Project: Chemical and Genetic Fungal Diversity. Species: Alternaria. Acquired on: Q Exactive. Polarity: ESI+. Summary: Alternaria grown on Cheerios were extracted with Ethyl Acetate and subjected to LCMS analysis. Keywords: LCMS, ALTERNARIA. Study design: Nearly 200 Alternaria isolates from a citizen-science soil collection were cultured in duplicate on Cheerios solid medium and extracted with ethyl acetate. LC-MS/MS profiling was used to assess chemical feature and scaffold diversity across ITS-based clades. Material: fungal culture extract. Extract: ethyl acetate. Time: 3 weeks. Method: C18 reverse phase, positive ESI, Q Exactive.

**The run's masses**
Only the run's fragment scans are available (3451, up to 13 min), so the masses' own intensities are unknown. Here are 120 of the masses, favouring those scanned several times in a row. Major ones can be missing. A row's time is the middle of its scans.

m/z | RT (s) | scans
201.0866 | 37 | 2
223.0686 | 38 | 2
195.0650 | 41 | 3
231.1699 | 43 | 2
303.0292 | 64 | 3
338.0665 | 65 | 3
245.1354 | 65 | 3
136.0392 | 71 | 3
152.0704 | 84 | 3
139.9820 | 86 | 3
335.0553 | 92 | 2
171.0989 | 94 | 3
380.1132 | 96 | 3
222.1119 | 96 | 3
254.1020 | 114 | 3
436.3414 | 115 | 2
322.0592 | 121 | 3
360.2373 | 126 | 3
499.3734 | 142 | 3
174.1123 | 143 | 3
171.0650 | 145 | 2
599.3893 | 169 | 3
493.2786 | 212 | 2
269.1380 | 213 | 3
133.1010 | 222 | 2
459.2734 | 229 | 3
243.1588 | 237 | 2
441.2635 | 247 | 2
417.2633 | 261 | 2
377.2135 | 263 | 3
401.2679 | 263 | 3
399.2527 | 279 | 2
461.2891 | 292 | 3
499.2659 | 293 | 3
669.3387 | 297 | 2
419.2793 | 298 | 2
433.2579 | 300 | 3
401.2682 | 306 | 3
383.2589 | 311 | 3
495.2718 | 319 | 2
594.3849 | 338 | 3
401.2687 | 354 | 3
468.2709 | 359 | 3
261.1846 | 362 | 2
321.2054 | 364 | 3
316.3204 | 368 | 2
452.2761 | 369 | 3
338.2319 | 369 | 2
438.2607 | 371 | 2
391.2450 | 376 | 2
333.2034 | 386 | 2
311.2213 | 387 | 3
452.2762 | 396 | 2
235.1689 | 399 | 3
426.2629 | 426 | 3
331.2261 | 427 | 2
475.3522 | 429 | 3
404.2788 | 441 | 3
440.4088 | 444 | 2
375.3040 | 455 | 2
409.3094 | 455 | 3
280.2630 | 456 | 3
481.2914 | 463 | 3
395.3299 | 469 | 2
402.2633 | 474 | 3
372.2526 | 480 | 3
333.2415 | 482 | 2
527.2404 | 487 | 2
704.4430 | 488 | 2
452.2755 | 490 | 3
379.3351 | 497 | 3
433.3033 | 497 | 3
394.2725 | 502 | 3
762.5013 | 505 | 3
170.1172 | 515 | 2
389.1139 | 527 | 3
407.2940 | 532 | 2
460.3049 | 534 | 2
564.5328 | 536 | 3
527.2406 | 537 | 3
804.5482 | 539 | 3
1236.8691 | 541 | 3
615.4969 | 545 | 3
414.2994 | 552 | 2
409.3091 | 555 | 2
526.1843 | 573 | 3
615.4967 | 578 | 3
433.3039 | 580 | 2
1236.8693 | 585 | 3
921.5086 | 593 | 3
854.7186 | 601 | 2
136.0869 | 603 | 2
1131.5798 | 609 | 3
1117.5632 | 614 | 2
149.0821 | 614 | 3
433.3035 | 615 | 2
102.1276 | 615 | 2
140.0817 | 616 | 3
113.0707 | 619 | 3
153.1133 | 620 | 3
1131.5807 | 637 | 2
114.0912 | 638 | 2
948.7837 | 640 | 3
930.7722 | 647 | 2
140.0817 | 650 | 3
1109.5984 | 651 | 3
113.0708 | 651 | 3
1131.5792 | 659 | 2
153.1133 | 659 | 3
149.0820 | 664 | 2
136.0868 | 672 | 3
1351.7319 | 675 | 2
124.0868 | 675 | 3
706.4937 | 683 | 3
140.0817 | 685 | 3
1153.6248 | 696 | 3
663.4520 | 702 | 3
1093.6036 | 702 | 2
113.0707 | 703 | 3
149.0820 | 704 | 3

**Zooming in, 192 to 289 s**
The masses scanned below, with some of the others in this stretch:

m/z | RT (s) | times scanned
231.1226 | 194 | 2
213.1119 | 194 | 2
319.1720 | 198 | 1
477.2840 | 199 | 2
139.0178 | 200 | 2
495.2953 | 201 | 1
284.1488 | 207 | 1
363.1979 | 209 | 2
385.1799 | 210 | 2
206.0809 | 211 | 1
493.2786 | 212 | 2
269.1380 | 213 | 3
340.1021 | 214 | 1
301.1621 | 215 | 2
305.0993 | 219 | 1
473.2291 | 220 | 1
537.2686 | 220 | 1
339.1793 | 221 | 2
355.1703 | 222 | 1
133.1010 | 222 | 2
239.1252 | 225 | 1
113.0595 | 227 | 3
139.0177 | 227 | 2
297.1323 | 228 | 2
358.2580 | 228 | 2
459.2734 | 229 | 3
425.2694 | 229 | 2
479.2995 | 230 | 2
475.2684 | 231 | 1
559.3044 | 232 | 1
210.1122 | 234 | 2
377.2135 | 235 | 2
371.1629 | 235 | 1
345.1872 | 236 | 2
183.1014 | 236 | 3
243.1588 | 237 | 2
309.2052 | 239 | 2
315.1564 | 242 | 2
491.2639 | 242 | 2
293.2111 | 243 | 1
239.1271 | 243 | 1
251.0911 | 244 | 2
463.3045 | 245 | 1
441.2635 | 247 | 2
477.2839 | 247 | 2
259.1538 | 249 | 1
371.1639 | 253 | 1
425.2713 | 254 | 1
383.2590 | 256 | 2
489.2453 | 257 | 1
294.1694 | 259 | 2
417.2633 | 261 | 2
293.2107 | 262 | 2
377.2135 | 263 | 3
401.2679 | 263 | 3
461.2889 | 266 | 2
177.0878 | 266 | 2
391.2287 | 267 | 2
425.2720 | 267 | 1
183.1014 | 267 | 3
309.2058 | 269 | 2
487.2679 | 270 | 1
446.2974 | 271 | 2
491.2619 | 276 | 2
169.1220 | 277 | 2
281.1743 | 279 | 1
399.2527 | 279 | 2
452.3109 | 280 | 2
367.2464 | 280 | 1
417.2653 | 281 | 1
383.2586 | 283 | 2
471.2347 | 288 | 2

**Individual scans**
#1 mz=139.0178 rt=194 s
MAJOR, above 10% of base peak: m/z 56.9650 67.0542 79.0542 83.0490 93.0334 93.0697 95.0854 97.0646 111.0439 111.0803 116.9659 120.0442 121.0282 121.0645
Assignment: Formula: undetermined. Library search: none.

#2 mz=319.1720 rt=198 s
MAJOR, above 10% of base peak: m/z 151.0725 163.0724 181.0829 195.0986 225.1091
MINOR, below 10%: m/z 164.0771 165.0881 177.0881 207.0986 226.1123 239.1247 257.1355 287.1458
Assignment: Tentatively COCN(CO)c1nc(NCO)nc(N(COC)COC)n1 or a related isomer (C11H22N6O5, [M+H]+).
Possible structures for C11H22N6O5 [M+H]+ (probability): COCN(CO)c1nc(NCO)nc(N(COC)COC)n1, p=0.30; COCNc1nc(N(CO)COC)nc(N(CO)COC)n1, p=0.24; not listed, p=0.46
Peaks: m/z 257.1355 C9H17N6O3+ (loss of C2H6O2); m/z 239.1247 C9H15N6O2+; m/z 225.1091 C8H13N6O2+; m/z 165.0881 C6H9N6+; m/z 163.0724 C6H7N6+

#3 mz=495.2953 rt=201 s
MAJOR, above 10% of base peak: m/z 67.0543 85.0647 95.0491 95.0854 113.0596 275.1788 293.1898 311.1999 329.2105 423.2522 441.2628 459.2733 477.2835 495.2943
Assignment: Ion C27H43O8+, likely [M+H]+ of C27H42O8; structure open.
Peaks: m/z 495.2943 C27H43O8+ (precursor); m/z 477.2835 C27H41O7+ (loss of H2O); m/z 459.2733 C27H39O6+ (loss of 2 H2O); m/z 441.2628 C27H37O5+ (loss of 3 H2O); m/z 423.2522 C27H35O4+; m/z 329.2105 C21H29O3+ (loss of C6H14O5); m/z 113.0596 C6H9O2+; m/z 95.0854 C7H11+; m/z 95.0491 C6H7O+; m/z 85.0647 C5H9O+; m/z 67.0543 C5H7+

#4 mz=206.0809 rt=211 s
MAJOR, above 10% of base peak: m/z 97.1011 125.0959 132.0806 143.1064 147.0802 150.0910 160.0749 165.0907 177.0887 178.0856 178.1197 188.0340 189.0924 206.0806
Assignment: Tentative composition C11H12NO3+.

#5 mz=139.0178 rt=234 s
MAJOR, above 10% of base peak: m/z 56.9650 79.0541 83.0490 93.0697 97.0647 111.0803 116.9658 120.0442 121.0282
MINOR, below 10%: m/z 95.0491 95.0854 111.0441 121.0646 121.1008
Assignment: Likely calcium adduct ion: CaC4H7N2O+. A better scan would help confirm this.

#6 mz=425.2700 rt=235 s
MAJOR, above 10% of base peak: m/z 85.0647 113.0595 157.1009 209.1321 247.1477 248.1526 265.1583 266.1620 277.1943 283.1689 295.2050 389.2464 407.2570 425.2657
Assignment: Tentative composition C27H37O4+. Possibly formed in the source.
Peaks: m/z 425.2657 C27H37O4+ (precursor); m/z 407.2570 C27H35O3+ (loss of H2O); m/z 389.2464 C27H33O2+ (loss of 2 H2O); m/z 295.2050 C21H27O+ (loss of C6H10O3); m/z 283.1689 C19H23O2+ (loss of C8H14O2); m/z 277.1943 C21H25+ (loss of C6H12O4); m/z 265.1583 C19H21O+ (loss of C8H16O3); m/z 247.1477 C19H19+ (loss of C8H18O4); m/z 209.1321 C16H17+; m/z 157.1009 C12H13+; m/z 113.0595 C6H9O2+; m/z 85.0647 C5H9O+

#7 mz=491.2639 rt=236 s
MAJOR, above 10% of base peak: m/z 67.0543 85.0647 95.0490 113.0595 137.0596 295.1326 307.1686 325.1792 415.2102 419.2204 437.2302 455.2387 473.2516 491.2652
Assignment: Ion C27H39O8+, likely [M+H]+ of C27H38O8; structure open.
Peaks: m/z 491.2652 C27H39O8+ (precursor); m/z 473.2516 C27H37O7+ (loss of H2O); m/z 437.2302 C27H33O5+ (loss of 3 H2O); m/z 419.2204 C27H31O4+; m/z 415.2102 C24H31O6+ (loss of C3H8O2); m/z 325.1792 C21H25O3+ (loss of C6H14O5); m/z 137.0596 C8H9O2+; m/z 113.0595 C6H9O2+; m/z 95.0490 C6H7O+; m/z 85.0647 C5H9O+; m/z 67.0543 C5H7+

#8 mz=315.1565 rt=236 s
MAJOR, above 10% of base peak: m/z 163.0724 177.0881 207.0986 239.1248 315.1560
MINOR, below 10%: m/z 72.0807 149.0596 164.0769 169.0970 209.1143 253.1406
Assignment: Tentative composition C17H24NaO4+. Another ion of the same compound would help confirm this.
Peaks: m/z 315.1560 C17H24NaO4+ (precursor); m/z 239.1248 C11H20NaO4+ (loss of C6H4); m/z 209.1143 C10H18NaO3+ (loss of C7H6O); m/z 207.0986 C10H16NaO3+ (loss of C7H8O); m/z 177.0881 C9H14NaO2+ (loss of C8H10O2); m/z 163.0724 C8H12NaO2+ (loss of C9H12O2)

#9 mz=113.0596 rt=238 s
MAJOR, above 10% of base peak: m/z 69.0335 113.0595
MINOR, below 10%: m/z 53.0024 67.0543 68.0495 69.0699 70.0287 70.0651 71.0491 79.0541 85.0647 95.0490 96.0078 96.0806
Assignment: Tentatively (Hydroxyethyl)methacrylate, C=C(C)C(=O)OCCO (C6H10O3, [M+H-H2O]+).
Possible structures for C6H10O3 [M+H-H2O]+ (probability): (Hydroxyethyl)methacrylate, C=C(C)C(=O)OCCO, p=0.66; not listed, p=0.34
Peaks: m/z 113.0595 C6H9O2+ (precursor); m/z 95.0490 C6H7O+ (loss of H2O); m/z 85.0647 C5H9O+ (loss of CO); m/z 71.0491 C4H7O+ (loss of C2H2O); m/z 69.0699 C5H9+ (loss of CO2); m/z 69.0335 C4H5O+ (loss of C2H4O); m/z 67.0543 C5H7+ (loss of CH2O2)

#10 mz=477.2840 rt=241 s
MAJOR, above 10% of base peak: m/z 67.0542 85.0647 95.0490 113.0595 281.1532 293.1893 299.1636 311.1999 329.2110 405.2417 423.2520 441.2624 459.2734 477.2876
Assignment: Losses from the precursor: H2O to 459.2734, 2 H2O to 441.2624, 3 H2O to 423.2520. Low-mass fragments fit 113.0595 C6H9O2+, 95.0490 C6H7O+, 85.0647 C5H9O+, 67.0542 C5H7+. Formula: undetermined. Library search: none. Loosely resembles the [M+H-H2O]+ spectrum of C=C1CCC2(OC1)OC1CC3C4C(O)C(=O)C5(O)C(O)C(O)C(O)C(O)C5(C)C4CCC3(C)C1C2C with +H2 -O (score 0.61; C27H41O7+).

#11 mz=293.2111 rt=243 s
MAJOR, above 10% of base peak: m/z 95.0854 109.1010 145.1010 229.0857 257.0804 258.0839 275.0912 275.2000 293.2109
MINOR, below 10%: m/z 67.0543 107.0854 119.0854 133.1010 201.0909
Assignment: The ion is C18H29O3+. Much of the strong signal is not assigned to this ion.

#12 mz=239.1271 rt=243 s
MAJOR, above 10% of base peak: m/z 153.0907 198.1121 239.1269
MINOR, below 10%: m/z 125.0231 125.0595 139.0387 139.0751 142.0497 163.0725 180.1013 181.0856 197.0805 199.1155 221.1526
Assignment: Ion C13H19O4+, likely [M+H]+ of C13H18O4; structure open. Much of the strong signal is not assigned to this ion.

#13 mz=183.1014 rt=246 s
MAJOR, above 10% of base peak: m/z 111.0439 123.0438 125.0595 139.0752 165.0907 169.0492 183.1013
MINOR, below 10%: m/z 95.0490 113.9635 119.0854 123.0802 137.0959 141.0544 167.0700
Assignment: Ion C10H15O3+, likely [M+H]+ of C10H14O3; structure open.
Peaks: m/z 183.1013 C10H15O3+ (precursor); m/z 167.0700 C9H11O3+ (loss of CH4); m/z 165.0907 C10H13O2+ (loss of H2O); m/z 141.0544 C7H9O3+ (loss of C3H6); m/z 139.0752 C8H11O2+ (loss of C2H4O); m/z 137.0959 C9H13O+ (loss of CH2O2); m/z 125.0595 C7H9O2+ (loss of C3H6O); m/z 123.0802 C8H11O+ (loss of C2H4O2); m/z 123.0438 C7H7O2+ (loss of C3H8O); m/z 119.0854 C9H11+ (loss of CH2O2 + H2O); m/z 111.0439 C6H7O2+ (loss of C4H8O); m/z 95.0490 C6H7O+ (loss of C4H8O2)

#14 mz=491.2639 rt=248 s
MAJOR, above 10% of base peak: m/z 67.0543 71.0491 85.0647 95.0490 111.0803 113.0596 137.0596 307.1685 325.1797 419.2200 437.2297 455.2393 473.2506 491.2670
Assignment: Low-mass fragments fit 137.0596 C8H9O2+, 113.0596 C6H9O2+, 111.0803 C7H11O+, 95.0490 C6H7O+, 85.0647 C5H9O+, 71.0491 C4H7O+, 67.0543 C5H7+. Formula: undetermined. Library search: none.

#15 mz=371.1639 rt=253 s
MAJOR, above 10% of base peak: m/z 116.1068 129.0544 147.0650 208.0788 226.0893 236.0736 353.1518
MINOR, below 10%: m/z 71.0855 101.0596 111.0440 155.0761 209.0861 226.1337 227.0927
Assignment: Low-mass fragments fit 147.0650 C6H11O4+, 129.0544 C6H9O3+, 116.1068 C6H14NO+, 111.0440 C6H7O2+, 101.0596 C5H9O2+. Ranked ion formulas (unconfirmed): C17H27N2O5S+, score 0.21. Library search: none.

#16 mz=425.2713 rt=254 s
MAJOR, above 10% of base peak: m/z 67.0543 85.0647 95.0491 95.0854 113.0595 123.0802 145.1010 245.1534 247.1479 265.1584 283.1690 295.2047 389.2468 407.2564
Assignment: Low-mass fragments fit 145.1010 C11H13+, 123.0802 C8H11O+, 113.0595 C6H9O2+, 95.0854 C7H11+, 95.0491 C6H7O+, 85.0647 C5H9O+, 67.0543 C5H7+. Formula: undetermined. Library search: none.

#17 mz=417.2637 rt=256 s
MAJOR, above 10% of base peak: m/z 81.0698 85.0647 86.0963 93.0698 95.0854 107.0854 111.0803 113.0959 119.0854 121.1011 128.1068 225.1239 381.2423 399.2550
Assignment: Losses from the precursor: 2 H2O to 381.2423. Low-mass fragments fit 128.1068 C7H14NO+, 119.0854 C9H11+, 113.0959 C7H13O+, 111.0803 C7H11O+, 107.0854 C8H11+, 95.0854 C7H11+, 93.0698 C7H9+, 86.0963 C5H12N+, 85.0647 C5H9O+, 81.0698 C6H9+. Formula: undetermined. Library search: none.

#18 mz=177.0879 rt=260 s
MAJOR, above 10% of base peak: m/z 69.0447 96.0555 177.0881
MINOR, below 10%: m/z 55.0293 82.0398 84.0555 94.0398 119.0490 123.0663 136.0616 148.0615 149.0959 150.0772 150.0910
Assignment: Ion C7H9N6+, likely [M+H]+ of C7H8N6; structure open.
Peaks: m/z 177.0881 C7H9N6+ (precursor); m/z 150.0772 C6H8N5+ (loss of HCN); m/z 148.0615 C6H6N5+ (loss of CH3N); m/z 136.0616 C5H6N5+ (loss of C2H3N); m/z 123.0663 C5H7N4+ (loss of C2H2N2); m/z 96.0555 C4H6N3+ (loss of C3H3N3); m/z 94.0398 C4H4N3+ (loss of C3H5N3); m/z 84.0555 C3H6N3+ (loss of C4H3N3); m/z 82.0398 C3H4N3+ (loss of C4H5N3); m/z 69.0447 C3H5N2+ (loss of C4H4N4); m/z 55.0293 C2H3N2+ (loss of C5H6N4)

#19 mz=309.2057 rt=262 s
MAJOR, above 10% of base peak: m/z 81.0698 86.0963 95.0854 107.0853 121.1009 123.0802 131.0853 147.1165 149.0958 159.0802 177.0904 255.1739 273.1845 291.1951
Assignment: Losses from the precursor: H2O to 291.1951, 2 H2O to 273.1845, 3 H2O to 255.1739. Low-mass fragments fit 149.0958 C10H13O+, 147.1165 C11H15+, 131.0853 C10H11+, 123.0802 C8H11O+, 107.0853 C8H11+, 95.0854 C7H11+, 86.0963 C5H12N+, 81.0698 C6H9+. Formula: undetermined. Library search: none.

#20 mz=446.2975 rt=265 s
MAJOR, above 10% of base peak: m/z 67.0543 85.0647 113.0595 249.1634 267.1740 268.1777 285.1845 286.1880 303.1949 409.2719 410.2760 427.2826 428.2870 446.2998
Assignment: Ion C27H41O5+, likely [M+H]+ of C27H40O5; structure open. What was isolated is the M+1 isotope of that ion.

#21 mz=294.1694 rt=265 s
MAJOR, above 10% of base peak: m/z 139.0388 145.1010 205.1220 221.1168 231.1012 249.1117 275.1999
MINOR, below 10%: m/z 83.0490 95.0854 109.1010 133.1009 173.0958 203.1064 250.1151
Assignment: Tentative composition C16H24NO4+.
Peaks: m/z 249.1117 C14H17O4+ (loss of C2H7N); m/z 231.1012 C14H15O3+; m/z 221.1168 C13H17O3+ (loss of C3H7NO); m/z 205.1220 C13H17O2+ (loss of C3H7NO2); m/z 203.1064 C13H15O2+ (loss of C3H9NO2); m/z 173.0958 C12H13O+ (loss of C4H11NO3); m/z 145.1010 C11H13+ (loss of C5H11NO4); m/z 139.0388 C7H7O3+ (loss of C9H17NO); m/z 133.1009 C10H13+ (loss of C6H11NO4); m/z 109.1010 C8H13+ (loss of C8H11NO4); m/z 95.0854 C7H11+ (loss of C9H13NO4); m/z 83.0490 C5H7O+

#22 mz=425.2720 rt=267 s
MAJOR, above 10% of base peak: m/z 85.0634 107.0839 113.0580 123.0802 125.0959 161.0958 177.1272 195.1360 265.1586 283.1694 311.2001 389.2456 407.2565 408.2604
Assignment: Low-mass fragments fit 125.0959 C8H13O+, 123.0802 C8H11O+. Formula: undetermined. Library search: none.

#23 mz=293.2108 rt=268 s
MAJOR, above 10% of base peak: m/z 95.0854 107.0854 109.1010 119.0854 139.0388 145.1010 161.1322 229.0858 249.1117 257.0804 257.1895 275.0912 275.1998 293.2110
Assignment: The ion is C18H29O3+.
Peaks: m/z 293.2110 C18H29O3+ (precursor); m/z 275.1998 C18H27O2+ (loss of H2O); m/z 257.1895 C18H25O+ (loss of 2 H2O); m/z 161.1322 C12H17+ (loss of C6H12O3); m/z 145.1010 C11H13+ (loss of C7H16O3); m/z 139.0388 C7H7O3+ (loss of C11H22); m/z 119.0854 C9H11+ (loss of C9H18O3); m/z 109.1010 C8H13+ (loss of C10H16O3); m/z 107.0854 C8H11+ (loss of C10H18O3); m/z 95.0854 C7H11+ (loss of C11H18O3)

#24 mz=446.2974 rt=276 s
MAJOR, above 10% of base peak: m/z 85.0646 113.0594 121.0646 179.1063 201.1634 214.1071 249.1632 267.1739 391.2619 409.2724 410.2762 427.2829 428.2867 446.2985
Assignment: Ion C27H41O5+, likely [M+H]+ of C27H40O5; structure open. What was isolated is the M+1 isotope of that ion.

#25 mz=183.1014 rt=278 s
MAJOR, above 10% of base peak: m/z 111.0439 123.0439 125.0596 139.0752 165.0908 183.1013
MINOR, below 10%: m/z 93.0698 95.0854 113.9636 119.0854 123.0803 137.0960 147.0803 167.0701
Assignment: Ion C10H15O3+, likely [M+H]+ of C10H14O3; structure open.
Peaks: m/z 183.1013 C10H15O3+ (precursor); m/z 167.0701 C9H11O3+ (loss of CH4); m/z 165.0908 C10H13O2+ (loss of H2O); m/z 147.0803 C10H11O+ (loss of 2 H2O); m/z 139.0752 C8H11O2+ (loss of C2H4O); m/z 137.0960 C9H13O+ (loss of CH2O2); m/z 125.0596 C7H9O2+ (loss of C3H6O); m/z 123.0803 C8H11O+ (loss of C2H4O2); m/z 123.0439 C7H7O2+ (loss of C3H8O); m/z 119.0854 C9H11+ (loss of CH2O2 + H2O); m/z 111.0439 C6H7O2+ (loss of C4H8O); m/z 95.0854 C7H11+ (loss of C3H4O3); m/z 93.0698 C7H9+ (loss of C3H6O3)

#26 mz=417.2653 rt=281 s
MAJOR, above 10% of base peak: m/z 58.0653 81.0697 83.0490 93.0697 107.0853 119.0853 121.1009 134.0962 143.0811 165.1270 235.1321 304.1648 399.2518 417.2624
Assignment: Low-mass fragments fit 165.1270 C11H17O+, 143.0811 C6H11N2O2+, 134.0962 C9H12N+, 119.0853 C9H11+, 107.0853 C8H11+, 93.0697 C7H9+, 83.0490 C5H7O+, 81.0697 C6H9+, 58.0653 C3H8N+. Formula: undetermined. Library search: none.

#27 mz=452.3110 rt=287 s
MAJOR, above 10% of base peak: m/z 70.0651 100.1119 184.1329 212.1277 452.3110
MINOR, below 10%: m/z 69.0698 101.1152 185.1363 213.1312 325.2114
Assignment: Ion C24H42N3O5+, likely [M+H]+ of C24H41N3O5; structure open.
Peaks: m/z 452.3110 C24H42N3O5+ (precursor); m/z 212.1277 C11H18NO3+; m/z 184.1329 C10H18NO2+; m/z 100.1119 C6H14N+; m/z 70.0651 C4H8N+

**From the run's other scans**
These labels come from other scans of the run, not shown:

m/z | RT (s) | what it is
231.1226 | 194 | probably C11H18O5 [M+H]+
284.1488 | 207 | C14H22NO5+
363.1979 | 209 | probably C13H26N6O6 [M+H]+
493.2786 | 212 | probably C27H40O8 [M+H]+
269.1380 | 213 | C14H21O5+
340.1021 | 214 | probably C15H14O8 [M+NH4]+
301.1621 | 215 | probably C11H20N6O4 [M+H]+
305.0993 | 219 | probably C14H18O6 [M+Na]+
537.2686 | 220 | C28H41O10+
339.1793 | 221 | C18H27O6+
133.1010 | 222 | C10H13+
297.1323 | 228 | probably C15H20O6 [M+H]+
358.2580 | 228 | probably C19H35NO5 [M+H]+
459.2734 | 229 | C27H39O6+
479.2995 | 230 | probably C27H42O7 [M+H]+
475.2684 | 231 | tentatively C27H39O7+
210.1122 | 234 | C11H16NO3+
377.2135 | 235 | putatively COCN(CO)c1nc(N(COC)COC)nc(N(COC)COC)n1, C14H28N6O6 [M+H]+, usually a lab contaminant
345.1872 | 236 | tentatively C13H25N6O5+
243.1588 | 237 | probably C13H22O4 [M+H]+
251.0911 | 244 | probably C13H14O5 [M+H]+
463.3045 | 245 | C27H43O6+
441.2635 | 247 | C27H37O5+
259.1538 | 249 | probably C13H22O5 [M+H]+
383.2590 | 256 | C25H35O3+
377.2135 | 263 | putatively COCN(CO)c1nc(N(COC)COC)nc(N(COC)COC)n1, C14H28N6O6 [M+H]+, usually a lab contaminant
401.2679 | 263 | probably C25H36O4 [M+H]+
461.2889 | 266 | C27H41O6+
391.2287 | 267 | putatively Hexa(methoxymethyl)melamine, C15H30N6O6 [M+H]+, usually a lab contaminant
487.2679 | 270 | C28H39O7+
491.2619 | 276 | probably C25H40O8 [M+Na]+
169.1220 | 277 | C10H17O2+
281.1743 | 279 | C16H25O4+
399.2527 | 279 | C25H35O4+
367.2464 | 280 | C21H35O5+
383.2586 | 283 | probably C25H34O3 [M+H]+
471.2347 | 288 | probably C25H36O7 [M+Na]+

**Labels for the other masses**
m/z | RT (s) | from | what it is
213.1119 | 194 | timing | probably [M+H-H2O]+ of the molecule that gives 231.1226 (C11H18O5)
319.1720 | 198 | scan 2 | tentatively COCN(CO)c1nc(NCO)nc(N(COC)COC)n1 or an isomer, C11H22N6O5 [M+H]+, usually a lab contaminant
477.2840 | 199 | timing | probably [M+H-H2O]+ of the molecule that gives 495.2953 (C27H42O8)
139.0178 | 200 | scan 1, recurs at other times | unassigned (perhaps background, or a peak's tail)
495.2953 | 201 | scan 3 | probably C27H42O8 [M+H]+
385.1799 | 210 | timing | probably [M+Na]+ of the molecule that gives 363.1979 (C13H26N6O6)
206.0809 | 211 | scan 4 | tentatively C11H12NO3+
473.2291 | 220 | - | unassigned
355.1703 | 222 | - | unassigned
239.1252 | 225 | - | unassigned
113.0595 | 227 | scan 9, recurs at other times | tentatively (Hydroxyethyl)methacrylate, C6H10O3 [M+H-H2O]+, usually a lab contaminant (perhaps background, or a peak's tail)
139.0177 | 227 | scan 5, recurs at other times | probably a calcium adduct ion (perhaps background, or a peak's tail)
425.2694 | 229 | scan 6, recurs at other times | tentatively C27H37O4+ (perhaps background, or a peak's tail)
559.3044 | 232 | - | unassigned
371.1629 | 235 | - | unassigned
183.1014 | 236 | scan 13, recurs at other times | probably C10H14O3 [M+H]+ (perhaps background, or a peak's tail)
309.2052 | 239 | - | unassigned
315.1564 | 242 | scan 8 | tentatively C17H24NaO4+
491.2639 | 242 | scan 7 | probably C27H38O8 [M+H]+
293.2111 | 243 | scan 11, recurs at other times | probably C18H29O3+ (the spectrum may be mixed) (perhaps background, or a peak's tail)
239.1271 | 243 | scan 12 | probably C13H18O4 [M+H]+ (the spectrum may be mixed)
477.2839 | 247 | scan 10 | unassigned
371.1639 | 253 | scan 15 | unassigned
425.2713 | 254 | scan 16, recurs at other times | unassigned (perhaps background, or a peak's tail)
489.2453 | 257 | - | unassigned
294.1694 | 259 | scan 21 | tentatively C16H24NO4+
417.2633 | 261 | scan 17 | unassigned
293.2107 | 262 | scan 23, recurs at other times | C18H29O3+ (perhaps background, or a peak's tail)
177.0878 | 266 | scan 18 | probably C7H8N6 [M+H]+
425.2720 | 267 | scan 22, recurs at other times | unassigned (perhaps background, or a peak's tail)
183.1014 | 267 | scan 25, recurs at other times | probably C10H14O3 [M+H]+ (perhaps background, or a peak's tail)
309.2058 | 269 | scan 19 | unassigned
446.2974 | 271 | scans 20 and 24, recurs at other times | perhaps an isotope peak of C27H41O5+ (perhaps background, or a peak's tail)
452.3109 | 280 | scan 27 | probably C24H41N3O5 [M+H]+
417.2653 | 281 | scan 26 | unassigned

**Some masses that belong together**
- At 194 s, 2 masses probably come from one molecule, C11H18O5: 231.1226 [M+H]+ and 213.1119 [M+H-H2O]+.
- At 201 s, 2 masses probably come from one molecule, C27H42O8: 495.2953 [M+H]+ and 477.2840 [M+H-H2O]+.
- At 209 s, 2 masses probably come from one molecule, C13H26N6O6: 363.1979 [M+H]+ and 385.1799 [M+Na]+.